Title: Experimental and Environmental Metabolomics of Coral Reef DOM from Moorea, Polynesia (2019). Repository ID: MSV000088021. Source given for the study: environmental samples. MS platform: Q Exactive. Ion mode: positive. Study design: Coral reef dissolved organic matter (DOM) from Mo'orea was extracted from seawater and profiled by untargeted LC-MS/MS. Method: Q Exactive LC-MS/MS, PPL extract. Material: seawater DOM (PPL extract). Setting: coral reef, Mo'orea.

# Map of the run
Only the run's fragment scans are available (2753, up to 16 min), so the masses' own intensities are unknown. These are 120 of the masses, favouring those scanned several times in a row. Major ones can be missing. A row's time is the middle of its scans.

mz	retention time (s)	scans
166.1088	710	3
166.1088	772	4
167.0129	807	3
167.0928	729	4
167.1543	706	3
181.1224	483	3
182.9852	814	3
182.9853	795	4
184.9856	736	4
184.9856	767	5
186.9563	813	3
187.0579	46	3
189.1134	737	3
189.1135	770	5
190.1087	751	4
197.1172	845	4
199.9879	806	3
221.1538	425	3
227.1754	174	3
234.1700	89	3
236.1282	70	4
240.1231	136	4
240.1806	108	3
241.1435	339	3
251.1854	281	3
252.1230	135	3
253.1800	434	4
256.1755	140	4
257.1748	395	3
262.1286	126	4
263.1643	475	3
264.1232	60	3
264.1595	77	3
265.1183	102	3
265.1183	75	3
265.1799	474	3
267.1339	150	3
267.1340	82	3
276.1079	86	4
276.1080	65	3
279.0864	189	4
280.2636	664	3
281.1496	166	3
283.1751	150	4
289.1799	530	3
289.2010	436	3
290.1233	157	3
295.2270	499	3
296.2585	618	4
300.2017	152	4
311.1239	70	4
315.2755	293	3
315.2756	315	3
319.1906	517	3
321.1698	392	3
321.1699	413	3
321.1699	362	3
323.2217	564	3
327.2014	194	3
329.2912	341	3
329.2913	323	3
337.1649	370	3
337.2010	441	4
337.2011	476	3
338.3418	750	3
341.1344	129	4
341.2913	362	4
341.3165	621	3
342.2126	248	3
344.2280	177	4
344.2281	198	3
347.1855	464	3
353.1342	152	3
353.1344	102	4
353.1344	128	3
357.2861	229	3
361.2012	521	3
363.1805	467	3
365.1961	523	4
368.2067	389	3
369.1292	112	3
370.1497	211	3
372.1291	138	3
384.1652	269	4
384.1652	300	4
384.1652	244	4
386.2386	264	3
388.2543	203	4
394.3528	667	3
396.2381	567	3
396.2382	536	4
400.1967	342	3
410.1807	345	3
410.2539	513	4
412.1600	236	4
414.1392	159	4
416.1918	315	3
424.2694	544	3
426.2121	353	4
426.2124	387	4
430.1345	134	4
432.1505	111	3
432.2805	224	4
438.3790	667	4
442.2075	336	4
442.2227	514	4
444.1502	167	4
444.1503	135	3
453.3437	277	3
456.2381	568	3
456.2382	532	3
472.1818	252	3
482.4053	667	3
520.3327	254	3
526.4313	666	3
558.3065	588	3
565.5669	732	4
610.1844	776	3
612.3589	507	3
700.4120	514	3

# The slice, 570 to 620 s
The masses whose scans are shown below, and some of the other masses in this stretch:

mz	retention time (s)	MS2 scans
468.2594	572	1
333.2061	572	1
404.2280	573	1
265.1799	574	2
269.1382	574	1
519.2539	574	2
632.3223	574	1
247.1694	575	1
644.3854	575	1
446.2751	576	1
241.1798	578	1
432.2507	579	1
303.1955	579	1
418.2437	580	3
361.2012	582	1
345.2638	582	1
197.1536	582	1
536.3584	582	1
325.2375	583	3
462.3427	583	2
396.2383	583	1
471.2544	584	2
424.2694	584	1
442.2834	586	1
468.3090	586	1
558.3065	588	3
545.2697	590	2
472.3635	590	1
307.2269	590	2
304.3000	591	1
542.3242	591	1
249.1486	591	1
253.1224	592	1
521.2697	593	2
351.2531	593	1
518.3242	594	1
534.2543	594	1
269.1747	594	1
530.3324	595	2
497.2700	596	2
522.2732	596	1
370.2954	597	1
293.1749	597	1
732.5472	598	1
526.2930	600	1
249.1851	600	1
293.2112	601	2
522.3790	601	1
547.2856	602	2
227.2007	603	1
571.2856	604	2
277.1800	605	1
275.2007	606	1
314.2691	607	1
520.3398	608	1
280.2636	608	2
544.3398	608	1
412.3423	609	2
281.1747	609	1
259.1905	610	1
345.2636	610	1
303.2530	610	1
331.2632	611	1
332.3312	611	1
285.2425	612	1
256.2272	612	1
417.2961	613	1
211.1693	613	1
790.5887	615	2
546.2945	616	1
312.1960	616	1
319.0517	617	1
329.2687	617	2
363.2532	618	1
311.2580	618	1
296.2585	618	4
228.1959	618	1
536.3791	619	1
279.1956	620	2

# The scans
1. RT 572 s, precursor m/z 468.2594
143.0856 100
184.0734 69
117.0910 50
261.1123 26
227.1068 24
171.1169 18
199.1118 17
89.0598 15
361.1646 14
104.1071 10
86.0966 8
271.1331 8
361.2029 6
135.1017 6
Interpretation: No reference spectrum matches. Candidate ion formulas, none certain: C24H38NO8+ 0.80. Assuming C24H38NO8+: assigned ions: 261.1123 C15H17O4+, 227.1068 C15H15O2+, 199.1118 C14H15O+, 171.1169 C13H15+, 143.0856 C11H11+, 135.1017 C6H15O3+, 117.0910 C6H13O2+, 89.0598 C4H9O2+.

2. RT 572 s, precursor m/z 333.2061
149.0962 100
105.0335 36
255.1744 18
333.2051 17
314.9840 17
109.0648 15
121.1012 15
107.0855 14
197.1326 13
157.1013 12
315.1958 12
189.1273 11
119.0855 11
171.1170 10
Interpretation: Composition C20H29O4+; not identified further. Confidence 1.00.
Peak assignments: 333.2051: precursor; 315.1958: C20H27O3+ loss of H2O; 255.1744: C18H23O+ loss of C2H6O3; 197.1326: C15H17+; 189.1273: C13H17O+; 171.1170: C13H15+; 157.1013: C12H13+; 149.0962: C10H13O+; 121.1012: C9H13+; 119.0855: C9H11+; 109.0648: C7H9O+; 107.0855: C8H11+; 105.0335: C7H5O+

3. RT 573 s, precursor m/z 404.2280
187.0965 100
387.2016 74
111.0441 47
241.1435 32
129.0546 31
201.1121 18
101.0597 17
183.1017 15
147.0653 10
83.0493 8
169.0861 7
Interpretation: Composition C19H34NO8+; not identified further. May be an in-source fragment. Confidence 1.00.
Peak assignments: 387.2016: C19H31O8+ loss of NH3; 241.1435: C13H21O4+; 201.1121: C10H17O4+; 187.0965: C9H15O4+; 183.1017: C10H15O3+; 169.0861: C9H13O3+; 147.0653: C6H11O4+; 129.0546: C6H9O3+; 111.0441: C6H7O2+; 101.0597: C5H9O2+; 83.0493: C5H7O+

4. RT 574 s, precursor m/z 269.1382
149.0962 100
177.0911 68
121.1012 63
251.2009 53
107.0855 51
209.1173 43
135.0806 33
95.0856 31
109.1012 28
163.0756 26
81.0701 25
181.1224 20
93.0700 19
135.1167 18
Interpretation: Composition C14H21O5+; not identified further. Confidence 1.00.
Peak assignments: 209.1173: C12H17O3+ loss of C2H4O2; 181.1224: C11H17O2+ loss of C3H4O3; 177.0911: C11H13O2+ loss of C3H8O3; 163.0756: C10H11O2+; 149.0962: C10H13O+; 135.1167: C10H15+; 135.0806: C9H11O+; 121.1012: C9H13+; 109.1012: C8H13+; 107.0855: C8H11+; 95.0856: C7H11+; 93.0700: C7H9+; 81.0701: C6H9+

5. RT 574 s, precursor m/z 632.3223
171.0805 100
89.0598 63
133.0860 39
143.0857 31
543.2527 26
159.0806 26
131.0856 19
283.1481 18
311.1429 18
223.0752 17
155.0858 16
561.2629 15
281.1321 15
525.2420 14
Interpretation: Ion C37H46NO8+, likely [M+NH4]+ of C37H42O8; structure open. Confidence 0.83.
Peak assignments: 561.2629: C37H37O5+; 543.2527: C37H35O4+; 311.1429: C23H19O+; 283.1481: C22H19+; 281.1321: C22H17+; 223.0752: C15H11O2+; 171.0805: C12H11O+; 159.0806: C11H11O+; 155.0858: C12H11+; 143.0857: C11H11+; 131.0856: C10H11+

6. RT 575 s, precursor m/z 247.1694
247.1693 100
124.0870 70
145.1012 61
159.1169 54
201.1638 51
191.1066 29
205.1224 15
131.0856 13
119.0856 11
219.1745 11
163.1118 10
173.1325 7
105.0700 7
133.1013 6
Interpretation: Composition C16H23O2+; not identified further. Confidence 1.00.
Peak assignments: 247.1693: precursor; 219.1745: C15H23O+ loss of CO; 205.1224: C13H17O2+ loss of C3H6; 201.1638: C15H21+ loss of CH2O2; 191.1066: C12H15O2+ loss of C4H8; 173.1325: C13H17+ loss of C3H6O2; 163.1118: C11H15O+ loss of C5H8O; 159.1169: C12H15+ loss of C4H8O2; 145.1012: C11H13+; 133.1013: C10H13+; 131.0856: C10H11+; 119.0856: C9H11+; 105.0700: C8H9+

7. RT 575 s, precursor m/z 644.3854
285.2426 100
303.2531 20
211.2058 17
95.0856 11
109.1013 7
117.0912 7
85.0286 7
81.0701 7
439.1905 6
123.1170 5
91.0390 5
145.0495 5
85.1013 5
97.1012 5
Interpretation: Tentative composition C29H58NO14+.
Peak assignments: 303.2531: C17H35O4+; 285.2426: C17H33O3+; 211.2058: C14H27O+; 145.0495: C6H9O4+; 123.1170: C9H15+; 117.0912: C6H13O2+; 109.1013: C8H13+; 97.1012: C7H13+; 95.0856: C7H11+; 91.0390: C3H7O3+; 85.1013: C6H13+; 85.0286: C4H5O2+; 81.0701: C6H9+

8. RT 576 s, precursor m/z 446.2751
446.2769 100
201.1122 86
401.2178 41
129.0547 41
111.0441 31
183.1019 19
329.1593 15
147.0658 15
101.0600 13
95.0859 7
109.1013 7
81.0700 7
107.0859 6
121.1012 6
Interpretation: Tentative composition C22H40NO8+. Confidence 0.72.
Peak assignments: 446.2769: precursor; 401.2178: C20H33O8+ loss of C2H7N; 329.1593: C16H25O7+; 201.1122: C10H17O4+; 183.1019: C10H15O3+; 147.0658: C6H11O4+; 129.0547: C6H9O3+; 121.1012: C9H13+; 111.0441: C6H7O2+; 109.1013: C8H13+; 107.0859: C8H11+; 101.0600: C5H9O2+; 95.0859: C7H11+; 81.0700: C6H9+

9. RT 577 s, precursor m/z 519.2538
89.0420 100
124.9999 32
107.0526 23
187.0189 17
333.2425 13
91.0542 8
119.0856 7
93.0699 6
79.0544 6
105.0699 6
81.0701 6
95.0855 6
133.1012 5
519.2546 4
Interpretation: Tentative composition C25H44O7PS+. Confidence 0.70.
Peak assignments: 519.2546: precursor; 333.2425: C21H33O3+; 133.1012: C10H13+; 124.9999: C2H6O4P+; 119.0856: C9H11+; 107.0526: C4H11OS+; 105.0699: C8H9+; 95.0855: C7H11+; 93.0699: C7H9+; 91.0542: C7H7+; 89.0420: C4H9S+; 81.0701: C6H9+; 79.0544: C6H7+

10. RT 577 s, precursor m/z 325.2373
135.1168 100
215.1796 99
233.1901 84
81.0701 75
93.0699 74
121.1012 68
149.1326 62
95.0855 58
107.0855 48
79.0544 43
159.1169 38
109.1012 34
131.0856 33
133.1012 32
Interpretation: Probably MG 16:3, C19H32O4, as [M+H]+. Confidence 0.88.
Peak assignments: 233.1901: C16H25O+ loss of C3H8O3; 215.1796: C16H23+; 159.1169: C12H15+; 149.1326: C11H17+; 135.1168: C10H15+; 133.1012: C10H13+; 131.0856: C10H11+; 121.1012: C9H13+; 109.1012: C8H13+; 107.0855: C8H11+; 95.0855: C7H11+; 93.0699: C7H9+; 81.0701: C6H9+; 79.0544: C6H7+

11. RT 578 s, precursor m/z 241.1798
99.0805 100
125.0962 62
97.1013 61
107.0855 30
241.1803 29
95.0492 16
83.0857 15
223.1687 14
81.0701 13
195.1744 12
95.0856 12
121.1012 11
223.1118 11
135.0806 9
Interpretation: Composition C14H25O3+; not identified further. Confidence 0.99.
Peak assignments: 241.1803: precursor; 223.1687: C14H23O2+ loss of H2O; 195.1744: C13H23O+ loss of CH2O2; 125.0962: C8H13O+; 121.1012: C9H13+; 107.0855: C8H11+; 99.0805: C6H11O+; 97.1013: C7H13+; 95.0856: C7H11+; 95.0492: C6H7O+; 83.0857: C6H11+; 81.0701: C6H9+

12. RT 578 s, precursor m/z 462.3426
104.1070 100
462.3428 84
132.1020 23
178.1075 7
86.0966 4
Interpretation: Composition C24H48NO7+; not identified further. Confidence 0.90.
Peak assignments: 462.3428: precursor; 178.1075: C7H16NO4+; 132.1020: C6H14NO2+; 104.1070: C5H14NO+; 86.0966: C5H12N+

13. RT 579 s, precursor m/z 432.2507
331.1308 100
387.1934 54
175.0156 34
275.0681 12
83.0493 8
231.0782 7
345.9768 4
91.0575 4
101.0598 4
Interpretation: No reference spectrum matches. Candidate ion formulas, none certain: C21H39NO6P+ 0.50. Assuming C21H39NO6P+: assigned ions: 387.1934 C19H32O6P+, 331.1308 C15H24O6P+, 275.0681 C11H16O6P+, 231.0782 C10H16O4P+, 175.0156 C6H8O4P+, 83.0493 C5H7O+. Losses from the precursor: C2H7N to 387.1934.

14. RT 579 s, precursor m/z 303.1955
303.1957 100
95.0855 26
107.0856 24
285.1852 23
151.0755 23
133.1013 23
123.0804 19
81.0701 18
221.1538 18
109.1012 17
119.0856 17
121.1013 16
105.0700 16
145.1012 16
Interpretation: Composition C19H27O3+; not identified further. Confidence 1.00.
Peak assignments: 303.1957: precursor; 285.1852: C19H25O2+ loss of H2O; 221.1538: C14H21O2+ loss of C5H6O; 151.0755: C9H11O2+; 145.1012: C11H13+; 133.1013: C10H13+; 123.0804: C8H11O+; 121.1013: C9H13+; 119.0856: C9H11+; 109.1012: C8H13+; 107.0856: C8H11+; 105.0700: C8H9+; 95.0855: C7H11+; 81.0701: C6H9+

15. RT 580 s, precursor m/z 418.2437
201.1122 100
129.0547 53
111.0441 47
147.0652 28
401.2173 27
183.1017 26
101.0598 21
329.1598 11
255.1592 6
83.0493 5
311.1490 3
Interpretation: Level 3: C20H32O8 | [M+NH4]+ | (AA-BD)2 cylic or isomer | O=C1CCCCC(=O)OCCCCOC(=O)CCCCC(=O)OCCCCO1.
Peak assignments: 401.2173: C20H33O8+ loss of NH3; 255.1592: C14H23O4+; 201.1122: C10H17O4+; 183.1017: C10H15O3+; 147.0652: C6H11O4+; 129.0547: C6H9O3+; 111.0441: C6H7O2+; 101.0598: C5H9O2+; 83.0493: C5H7O+

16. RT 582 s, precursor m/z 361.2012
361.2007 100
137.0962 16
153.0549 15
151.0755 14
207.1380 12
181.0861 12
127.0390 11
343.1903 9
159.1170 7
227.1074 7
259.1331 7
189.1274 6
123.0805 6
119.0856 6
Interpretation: Composition C21H29O5+; not identified further. Confidence 1.00.
Peak assignments: 361.2007: precursor; 343.1903: C21H27O4+ loss of H2O; 259.1331: C16H19O3+; 227.1074: C15H15O2+; 207.1380: C13H19O2+; 189.1274: C13H17O+; 181.0861: C10H13O3+; 159.1170: C12H15+; 153.0549: C8H9O3+; 151.0755: C9H11O2+; 137.0962: C9H13O+; 127.0390: C6H7O3+; 123.0805: C8H11O+; 119.0856: C9H11+

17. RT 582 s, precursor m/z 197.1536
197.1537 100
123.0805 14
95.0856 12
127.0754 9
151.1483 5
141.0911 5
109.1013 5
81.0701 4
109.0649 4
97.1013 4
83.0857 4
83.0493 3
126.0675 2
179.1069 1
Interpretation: Composition C12H21O2+; not identified further. Confidence 1.00.
Peak assignments: 197.1537: precursor; 151.1483: C11H19+ loss of CH2O2; 141.0911: C8H13O2+ loss of C4H8; 127.0754: C7H11O2+ loss of C5H10; 123.0805: C8H11O+ loss of C4H10O; 109.1013: C8H13+ loss of C4H8O2; 109.0649: C7H9O+ loss of C5H12O; 97.1013: C7H13+; 95.0856: C7H11+; 83.0857: C6H11+; 83.0493: C5H7O+; 81.0701: C6H9+

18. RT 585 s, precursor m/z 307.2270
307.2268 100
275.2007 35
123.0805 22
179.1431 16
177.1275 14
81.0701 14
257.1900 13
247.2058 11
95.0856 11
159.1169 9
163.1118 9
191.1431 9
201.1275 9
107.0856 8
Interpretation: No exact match. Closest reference: 8-[3-oxo-2-[(E)-pent-2-enyl]cyclopenten-1-yl]octanoic acid, CCC=CCC1=C(CCCCCCCC(=O)O)CCC1=O ([M+H]+ 293.2111), shifted by +14.0157 (+CH2). (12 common, 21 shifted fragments) That gives C19H30O3 ([M+H]+). Treat the relationship as a lead only.
Peak assignments: 307.2268: precursor; 275.2007: C18H27O2+ loss of CH4O; 257.1900: C18H25O+; 247.2058: C17H27O+ loss of C2H4O2; 191.1431: C13H19O+; 177.1275: C12H17O+; 163.1118: C11H15O+; 159.1169: C12H15+; 123.0805: C8H11O+; 107.0856: C8H11+; 95.0856: C7H11+; 81.0701: C6H9+

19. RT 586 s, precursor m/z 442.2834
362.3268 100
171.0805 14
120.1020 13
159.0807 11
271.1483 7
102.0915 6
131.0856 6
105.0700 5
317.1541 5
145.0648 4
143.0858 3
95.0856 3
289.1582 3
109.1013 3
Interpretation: Tentative composition C20H44NO7S+. Another ion of the same compound would help confirm this. Confidence 0.72.
Peak assignments: 362.3268: C20H44NO4+ loss of SO3; 171.0805: C12H11O+; 159.0807: C11H11O+; 145.0648: C10H9O+; 131.0856: C10H11+; 120.1020: C5H14NO2+; 105.0700: C8H9+; 102.0915: C5H12NO+

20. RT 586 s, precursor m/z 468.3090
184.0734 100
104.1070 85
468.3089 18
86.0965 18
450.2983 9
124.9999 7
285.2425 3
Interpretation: [M+H]+ of LPC 14:0, C22H46NO7P (rule-based lipid annotation).
Peak assignments: 468.3089: precursor; 450.2983: C22H45NO6P+ loss of H2O; 184.0734: C5H15NO4P+; 124.9999: C2H6O4P+; 104.1070: C5H14NO+; 86.0965: C5H12N+

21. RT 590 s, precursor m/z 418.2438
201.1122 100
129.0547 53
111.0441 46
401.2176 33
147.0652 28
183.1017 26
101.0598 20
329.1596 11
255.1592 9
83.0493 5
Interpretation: Composition C20H36NO8+; not identified further. Confidence 1.00.
Peak assignments: 401.2176: C20H33O8+ loss of NH3; 329.1596: C16H25O7+ loss of C4H11NO; 255.1592: C14H23O4+; 201.1122: C10H17O4+; 183.1017: C10H15O3+; 147.0652: C6H11O4+; 129.0547: C6H9O3+; 111.0441: C6H7O2+; 101.0598: C5H9O2+; 83.0493: C5H7O+

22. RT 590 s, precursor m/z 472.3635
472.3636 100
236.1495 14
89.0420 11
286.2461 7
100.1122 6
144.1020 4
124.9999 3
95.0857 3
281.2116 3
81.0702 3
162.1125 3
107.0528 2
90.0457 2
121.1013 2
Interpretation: Level 3: LDGTS 16:1 | C26H49NO6 | [M+H]+.
Peak assignments: 472.3636: precursor; 281.2116: C17H29O3+; 236.1495: C10H22NO5+; 162.1125: C7H16NO3+; 144.1020: C7H14NO2+; 121.1013: C9H13+; 100.1122: C6H14N+; 95.0857: C7H11+; 81.0702: C6H9+

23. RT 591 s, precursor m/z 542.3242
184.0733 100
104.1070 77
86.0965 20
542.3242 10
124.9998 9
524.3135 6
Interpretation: Fragments are those of a lysophosphatidylcholine. Mass fits LPC 20:5, C28H48NO7P, as [M+H]+.
Peak assignments: 542.3242: precursor; 524.3135: C28H47NO6P+ loss of H2O; 184.0733: C5H15NO4P+; 124.9998: C2H6O4P+; 104.1070: C5H14NO+; 86.0965: C5H12N+

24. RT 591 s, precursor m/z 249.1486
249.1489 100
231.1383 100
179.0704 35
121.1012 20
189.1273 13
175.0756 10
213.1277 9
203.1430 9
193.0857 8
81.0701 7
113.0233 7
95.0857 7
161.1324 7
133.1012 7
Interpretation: Ion C15H21O3+, likely [M+H]+ of C15H20O3; structure open. Confidence 0.76.
Peak assignments: 249.1489: precursor; 231.1383: C15H19O2+ loss of H2O; 213.1277: C15H17O+ loss of 2 H2O; 203.1430: C14H19O+ loss of CH2O2; 193.0857: C11H13O3+ loss of C4H8; 189.1273: C13H17O+ loss of C2H4O2; 179.0704: C10H11O3+ loss of C5H10; 175.0756: C11H11O2+ loss of C4H10O; 161.1324: C12H17+ loss of C3H4O3; 133.1012: C10H13+; 121.1012: C9H13+; 113.0233: C5H5O3+; 95.0857: C7H11+; 81.0701: C6H9+

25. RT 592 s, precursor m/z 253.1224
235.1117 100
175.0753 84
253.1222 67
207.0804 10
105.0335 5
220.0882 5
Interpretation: Ion C17H17O2+, likely [M+H]+ of C17H16O2; structure open. Confidence 0.99.
Peak assignments: 253.1222: precursor; 235.1117: C17H15O+ loss of H2O; 207.0804: C15H11O+ loss of C2H6O; 175.0753: C11H11O2+ loss of C6H6; 105.0335: C7H5O+

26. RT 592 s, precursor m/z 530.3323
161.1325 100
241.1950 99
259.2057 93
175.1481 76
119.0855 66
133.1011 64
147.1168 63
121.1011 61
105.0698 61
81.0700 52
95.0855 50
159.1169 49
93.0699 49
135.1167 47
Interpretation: Ion C27H48NO9+, likely [M+NH4]+ of C27H44O9; structure open. Confidence 0.97.
Peak assignments: 259.2057: C18H27O+; 241.1950: C18H25+; 175.1481: C13H19+; 161.1325: C12H17+; 159.1169: C12H15+; 147.1168: C11H15+; 135.1167: C10H15+; 133.1011: C10H13+; 121.1011: C9H13+; 119.0855: C9H11+; 105.0698: C8H9+; 95.0855: C7H11+; 93.0699: C7H9+; 81.0700: C6H9+

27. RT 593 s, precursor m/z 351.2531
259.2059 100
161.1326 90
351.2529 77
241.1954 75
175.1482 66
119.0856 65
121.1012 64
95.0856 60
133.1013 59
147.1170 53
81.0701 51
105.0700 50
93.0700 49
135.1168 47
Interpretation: Composition C21H35O4+; not identified further. Confidence 1.00.
Peak assignments: 351.2529: precursor; 259.2059: C18H27O+ loss of C3H8O3; 241.1954: C18H25+; 175.1482: C13H19+; 161.1326: C12H17+; 147.1170: C11H15+; 135.1168: C10H15+; 133.1013: C10H13+; 121.1012: C9H13+; 119.0856: C9H11+; 105.0700: C8H9+; 95.0856: C7H11+; 93.0700: C7H9+; 81.0701: C6H9+

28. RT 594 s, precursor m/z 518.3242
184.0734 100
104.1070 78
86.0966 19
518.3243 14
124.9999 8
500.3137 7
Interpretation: lysophosphatidylcholine; LPC 18:3; C26H48NO7P; [M+H]+. The chain is known only by its carbons and double bonds.
Peak assignments: 518.3243: precursor; 500.3137: C26H47NO6P+ loss of H2O; 184.0734: C5H15NO4P+; 124.9999: C2H6O4P+; 104.1070: C5H14NO+; 86.0966: C5H12N+

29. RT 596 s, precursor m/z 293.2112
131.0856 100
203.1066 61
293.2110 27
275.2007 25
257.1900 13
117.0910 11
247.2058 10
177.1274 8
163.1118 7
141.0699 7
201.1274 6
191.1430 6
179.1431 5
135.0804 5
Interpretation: Composition C18H29O3+; not identified further. Confidence 0.95.
Peak assignments: 293.2110: precursor; 275.2007: C18H27O2+ loss of H2O; 257.1900: C18H25O+ loss of 2 H2O; 247.2058: C17H27O+ loss of CH2O2; 191.1430: C13H19O+; 179.1431: C12H19O+; 177.1274: C12H17O+; 163.1118: C11H15O+; 141.0699: C11H9+; 135.0804: C9H11O+; 131.0856: C10H11+; 117.0910: C6H13O2+

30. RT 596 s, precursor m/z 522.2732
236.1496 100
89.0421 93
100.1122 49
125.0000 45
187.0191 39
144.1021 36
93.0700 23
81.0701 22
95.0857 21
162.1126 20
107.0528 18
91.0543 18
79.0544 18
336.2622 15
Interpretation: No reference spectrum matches. No formula scored well. Fragments with one fitting formula: 162.1126 C7H16NO3+, 144.1021 C7H14NO2+, 100.1122 C6H14N+, 95.0857 C7H11+, 93.0700 C7H9+, 91.0543 C7H7+, 81.0701 C6H9+, 79.0544 C6H7+.

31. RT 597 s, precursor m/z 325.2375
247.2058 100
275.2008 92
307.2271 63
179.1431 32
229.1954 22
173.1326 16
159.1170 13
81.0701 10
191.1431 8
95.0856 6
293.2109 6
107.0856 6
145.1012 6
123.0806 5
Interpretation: Ion C19H33O4+, likely [M+H]+ of C19H32O4; structure open. Confidence 0.97.
Peak assignments: 307.2271: C19H31O3+ loss of H2O; 293.2109: C18H29O3+ loss of CH4O; 275.2008: C18H27O2+; 247.2058: C17H27O+ loss of C2H6O3; 229.1954: C17H25+; 191.1431: C13H19O+; 179.1431: C12H19O+; 173.1326: C13H17+; 159.1170: C12H15+; 145.1012: C11H13+; 123.0806: C8H11O+; 107.0856: C8H11+; 95.0856: C7H11+; 81.0701: C6H9+

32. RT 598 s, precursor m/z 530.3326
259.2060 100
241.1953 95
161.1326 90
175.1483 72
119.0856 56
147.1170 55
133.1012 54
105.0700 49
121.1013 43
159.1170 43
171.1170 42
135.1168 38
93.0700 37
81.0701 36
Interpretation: Ion C27H48NO9+, likely [M+NH4]+ of C27H44O9; structure open. Confidence 0.97.
Peak assignments: 259.2060: C18H27O+; 241.1953: C18H25+; 175.1483: C13H19+; 171.1170: C13H15+; 161.1326: C12H17+; 159.1170: C12H15+; 147.1170: C11H15+; 135.1168: C10H15+; 133.1012: C10H13+; 121.1013: C9H13+; 119.0856: C9H11+; 105.0700: C8H9+; 93.0700: C7H9+; 81.0701: C6H9+

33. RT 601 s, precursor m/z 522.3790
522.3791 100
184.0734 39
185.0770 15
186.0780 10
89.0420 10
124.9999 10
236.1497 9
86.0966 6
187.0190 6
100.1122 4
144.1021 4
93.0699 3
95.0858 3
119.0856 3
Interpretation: Level 3: LDGTS 20:4 | C30H51NO6 | [M+H]+.
Peak assignments: 522.3791: precursor; 236.1497: C10H22NO5+; 144.1021: C7H14NO2+; 119.0856: C9H11+; 100.1122: C6H14N+; 95.0858: C7H11+; 93.0699: C7H9+

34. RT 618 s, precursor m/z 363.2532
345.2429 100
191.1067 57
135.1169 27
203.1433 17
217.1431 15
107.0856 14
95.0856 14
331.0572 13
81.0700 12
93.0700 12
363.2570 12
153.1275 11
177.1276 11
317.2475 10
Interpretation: Composition C22H35O4+; not identified further. A better scan would help confirm this. Confidence 0.96.
Peak assignments: 363.2570: precursor; 345.2429: C22H33O3+ loss of H2O; 317.2475: C21H33O2+ loss of CH2O2; 217.1431: C11H21O4+; 203.1433: C14H19O+; 191.1067: C12H15O2+; 177.1276: C12H17O+; 153.1275: C10H17O+; 135.1169: C10H15+; 107.0856: C8H11+; 95.0856: C7H11+; 93.0700: C7H9+; 81.0700: C6H9+

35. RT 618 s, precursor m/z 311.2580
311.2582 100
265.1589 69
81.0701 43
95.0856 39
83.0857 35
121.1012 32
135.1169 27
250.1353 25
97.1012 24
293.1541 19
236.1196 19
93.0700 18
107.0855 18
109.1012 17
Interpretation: Composition C19H35O3+; not identified further. Confidence 0.99.
Peak assignments: 311.2582: precursor; 135.1169: C10H15+; 121.1012: C9H13+; 109.1012: C8H13+; 107.0855: C8H11+; 97.1012: C7H13+; 95.0856: C7H11+; 93.0700: C7H9+; 83.0857: C6H11+; 81.0701: C6H9+

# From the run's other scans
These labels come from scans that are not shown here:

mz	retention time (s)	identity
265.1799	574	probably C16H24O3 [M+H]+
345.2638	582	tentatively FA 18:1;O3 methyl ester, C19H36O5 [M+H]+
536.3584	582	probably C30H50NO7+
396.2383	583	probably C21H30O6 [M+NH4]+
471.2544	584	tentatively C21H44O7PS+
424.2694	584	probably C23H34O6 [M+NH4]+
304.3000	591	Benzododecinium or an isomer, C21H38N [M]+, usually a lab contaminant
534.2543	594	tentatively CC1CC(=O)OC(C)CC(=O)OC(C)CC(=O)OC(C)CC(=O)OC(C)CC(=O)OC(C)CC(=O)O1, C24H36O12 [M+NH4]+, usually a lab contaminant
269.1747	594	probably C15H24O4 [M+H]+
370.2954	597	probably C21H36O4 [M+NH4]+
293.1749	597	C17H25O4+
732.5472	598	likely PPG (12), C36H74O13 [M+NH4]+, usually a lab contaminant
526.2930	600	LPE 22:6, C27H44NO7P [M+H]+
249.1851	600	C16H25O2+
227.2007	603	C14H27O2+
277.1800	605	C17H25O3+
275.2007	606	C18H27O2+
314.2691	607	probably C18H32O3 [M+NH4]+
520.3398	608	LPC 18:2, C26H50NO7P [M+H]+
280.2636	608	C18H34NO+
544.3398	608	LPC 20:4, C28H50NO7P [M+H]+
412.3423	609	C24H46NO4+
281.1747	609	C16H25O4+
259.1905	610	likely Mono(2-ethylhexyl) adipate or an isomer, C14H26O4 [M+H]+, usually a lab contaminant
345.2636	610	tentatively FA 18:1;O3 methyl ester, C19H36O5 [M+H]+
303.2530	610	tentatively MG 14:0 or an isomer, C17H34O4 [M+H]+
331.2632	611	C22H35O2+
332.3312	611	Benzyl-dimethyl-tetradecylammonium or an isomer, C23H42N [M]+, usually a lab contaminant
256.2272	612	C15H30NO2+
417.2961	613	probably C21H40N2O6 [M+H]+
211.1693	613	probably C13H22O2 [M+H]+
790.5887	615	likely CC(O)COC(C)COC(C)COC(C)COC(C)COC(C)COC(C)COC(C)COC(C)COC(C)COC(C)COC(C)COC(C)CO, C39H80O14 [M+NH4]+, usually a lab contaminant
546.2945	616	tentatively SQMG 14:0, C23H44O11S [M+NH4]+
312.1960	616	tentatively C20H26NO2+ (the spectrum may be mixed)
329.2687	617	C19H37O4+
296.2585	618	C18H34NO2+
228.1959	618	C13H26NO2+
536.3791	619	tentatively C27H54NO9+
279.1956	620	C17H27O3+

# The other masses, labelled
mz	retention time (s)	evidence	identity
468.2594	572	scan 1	unknown
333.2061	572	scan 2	C20H29O4+
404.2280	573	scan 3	C19H34NO8+
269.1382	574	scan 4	C14H21O5+
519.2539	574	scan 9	tentatively C25H44O7PS+
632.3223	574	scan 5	probably C37H42O8 [M+NH4]+
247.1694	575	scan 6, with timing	probably [M+H-H2O]+ of the molecule that gives 265.1799 (C16H24O3)
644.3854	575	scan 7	tentatively C29H58NO14+
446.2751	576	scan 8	tentatively C22H40NO8+
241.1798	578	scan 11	C14H25O3+
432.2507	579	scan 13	unknown
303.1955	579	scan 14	C19H27O3+
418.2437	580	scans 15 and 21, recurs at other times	tentatively (AA-BD)2 cylic or an isomer, C20H32O8 [M+NH4]+, usually a lab contaminant (perhaps background, or a peak's tail)
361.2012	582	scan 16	C21H29O5+
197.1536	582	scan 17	C12H21O2+
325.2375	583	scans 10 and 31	likely MG 16:3, C19H32O4 [M+H]+
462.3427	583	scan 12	C24H48NO7+
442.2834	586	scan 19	tentatively C20H44NO7S+
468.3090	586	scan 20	LPC 14:0, C22H46NO7P [M+H]+
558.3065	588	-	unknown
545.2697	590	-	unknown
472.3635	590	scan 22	LDGTS 16:1, C26H49NO6 [M+H]+
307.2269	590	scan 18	probably C19H30O3 [M+H]+
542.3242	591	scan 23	LPC 20:5, C28H48NO7P [M+H]+
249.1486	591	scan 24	probably C15H20O3 [M+H]+
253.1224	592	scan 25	probably C17H16O2 [M+H]+
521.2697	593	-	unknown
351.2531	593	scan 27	C21H35O4+
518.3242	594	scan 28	LPC 18:3, C26H48NO7P [M+H]+
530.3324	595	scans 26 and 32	probably C27H44O9 [M+NH4]+
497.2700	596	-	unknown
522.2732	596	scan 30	unknown
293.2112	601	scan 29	C18H29O3+
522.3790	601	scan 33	LDGTS 20:4, C30H51NO6 [M+H]+
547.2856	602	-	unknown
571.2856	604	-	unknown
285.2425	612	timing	probably [M+H-H2O]+ of the molecule that gives 303.2530 (tentatively MG 14:0 or an isomer)
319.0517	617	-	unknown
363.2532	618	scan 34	probably C22H35O4+
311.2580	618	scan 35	C19H35O3+

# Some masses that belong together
- At 574 s, 2 masses probably come from one molecule, C16H24O3: 265.1799 [M+H]+ and 247.1694 [M+H-H2O]+.
- At 610 s, 2 masses probably come from one molecule, tentatively MG 14:0 or an isomer (C17H34O4): 303.2530 [M+H]+ and 285.2425 [M+H-H2O]+.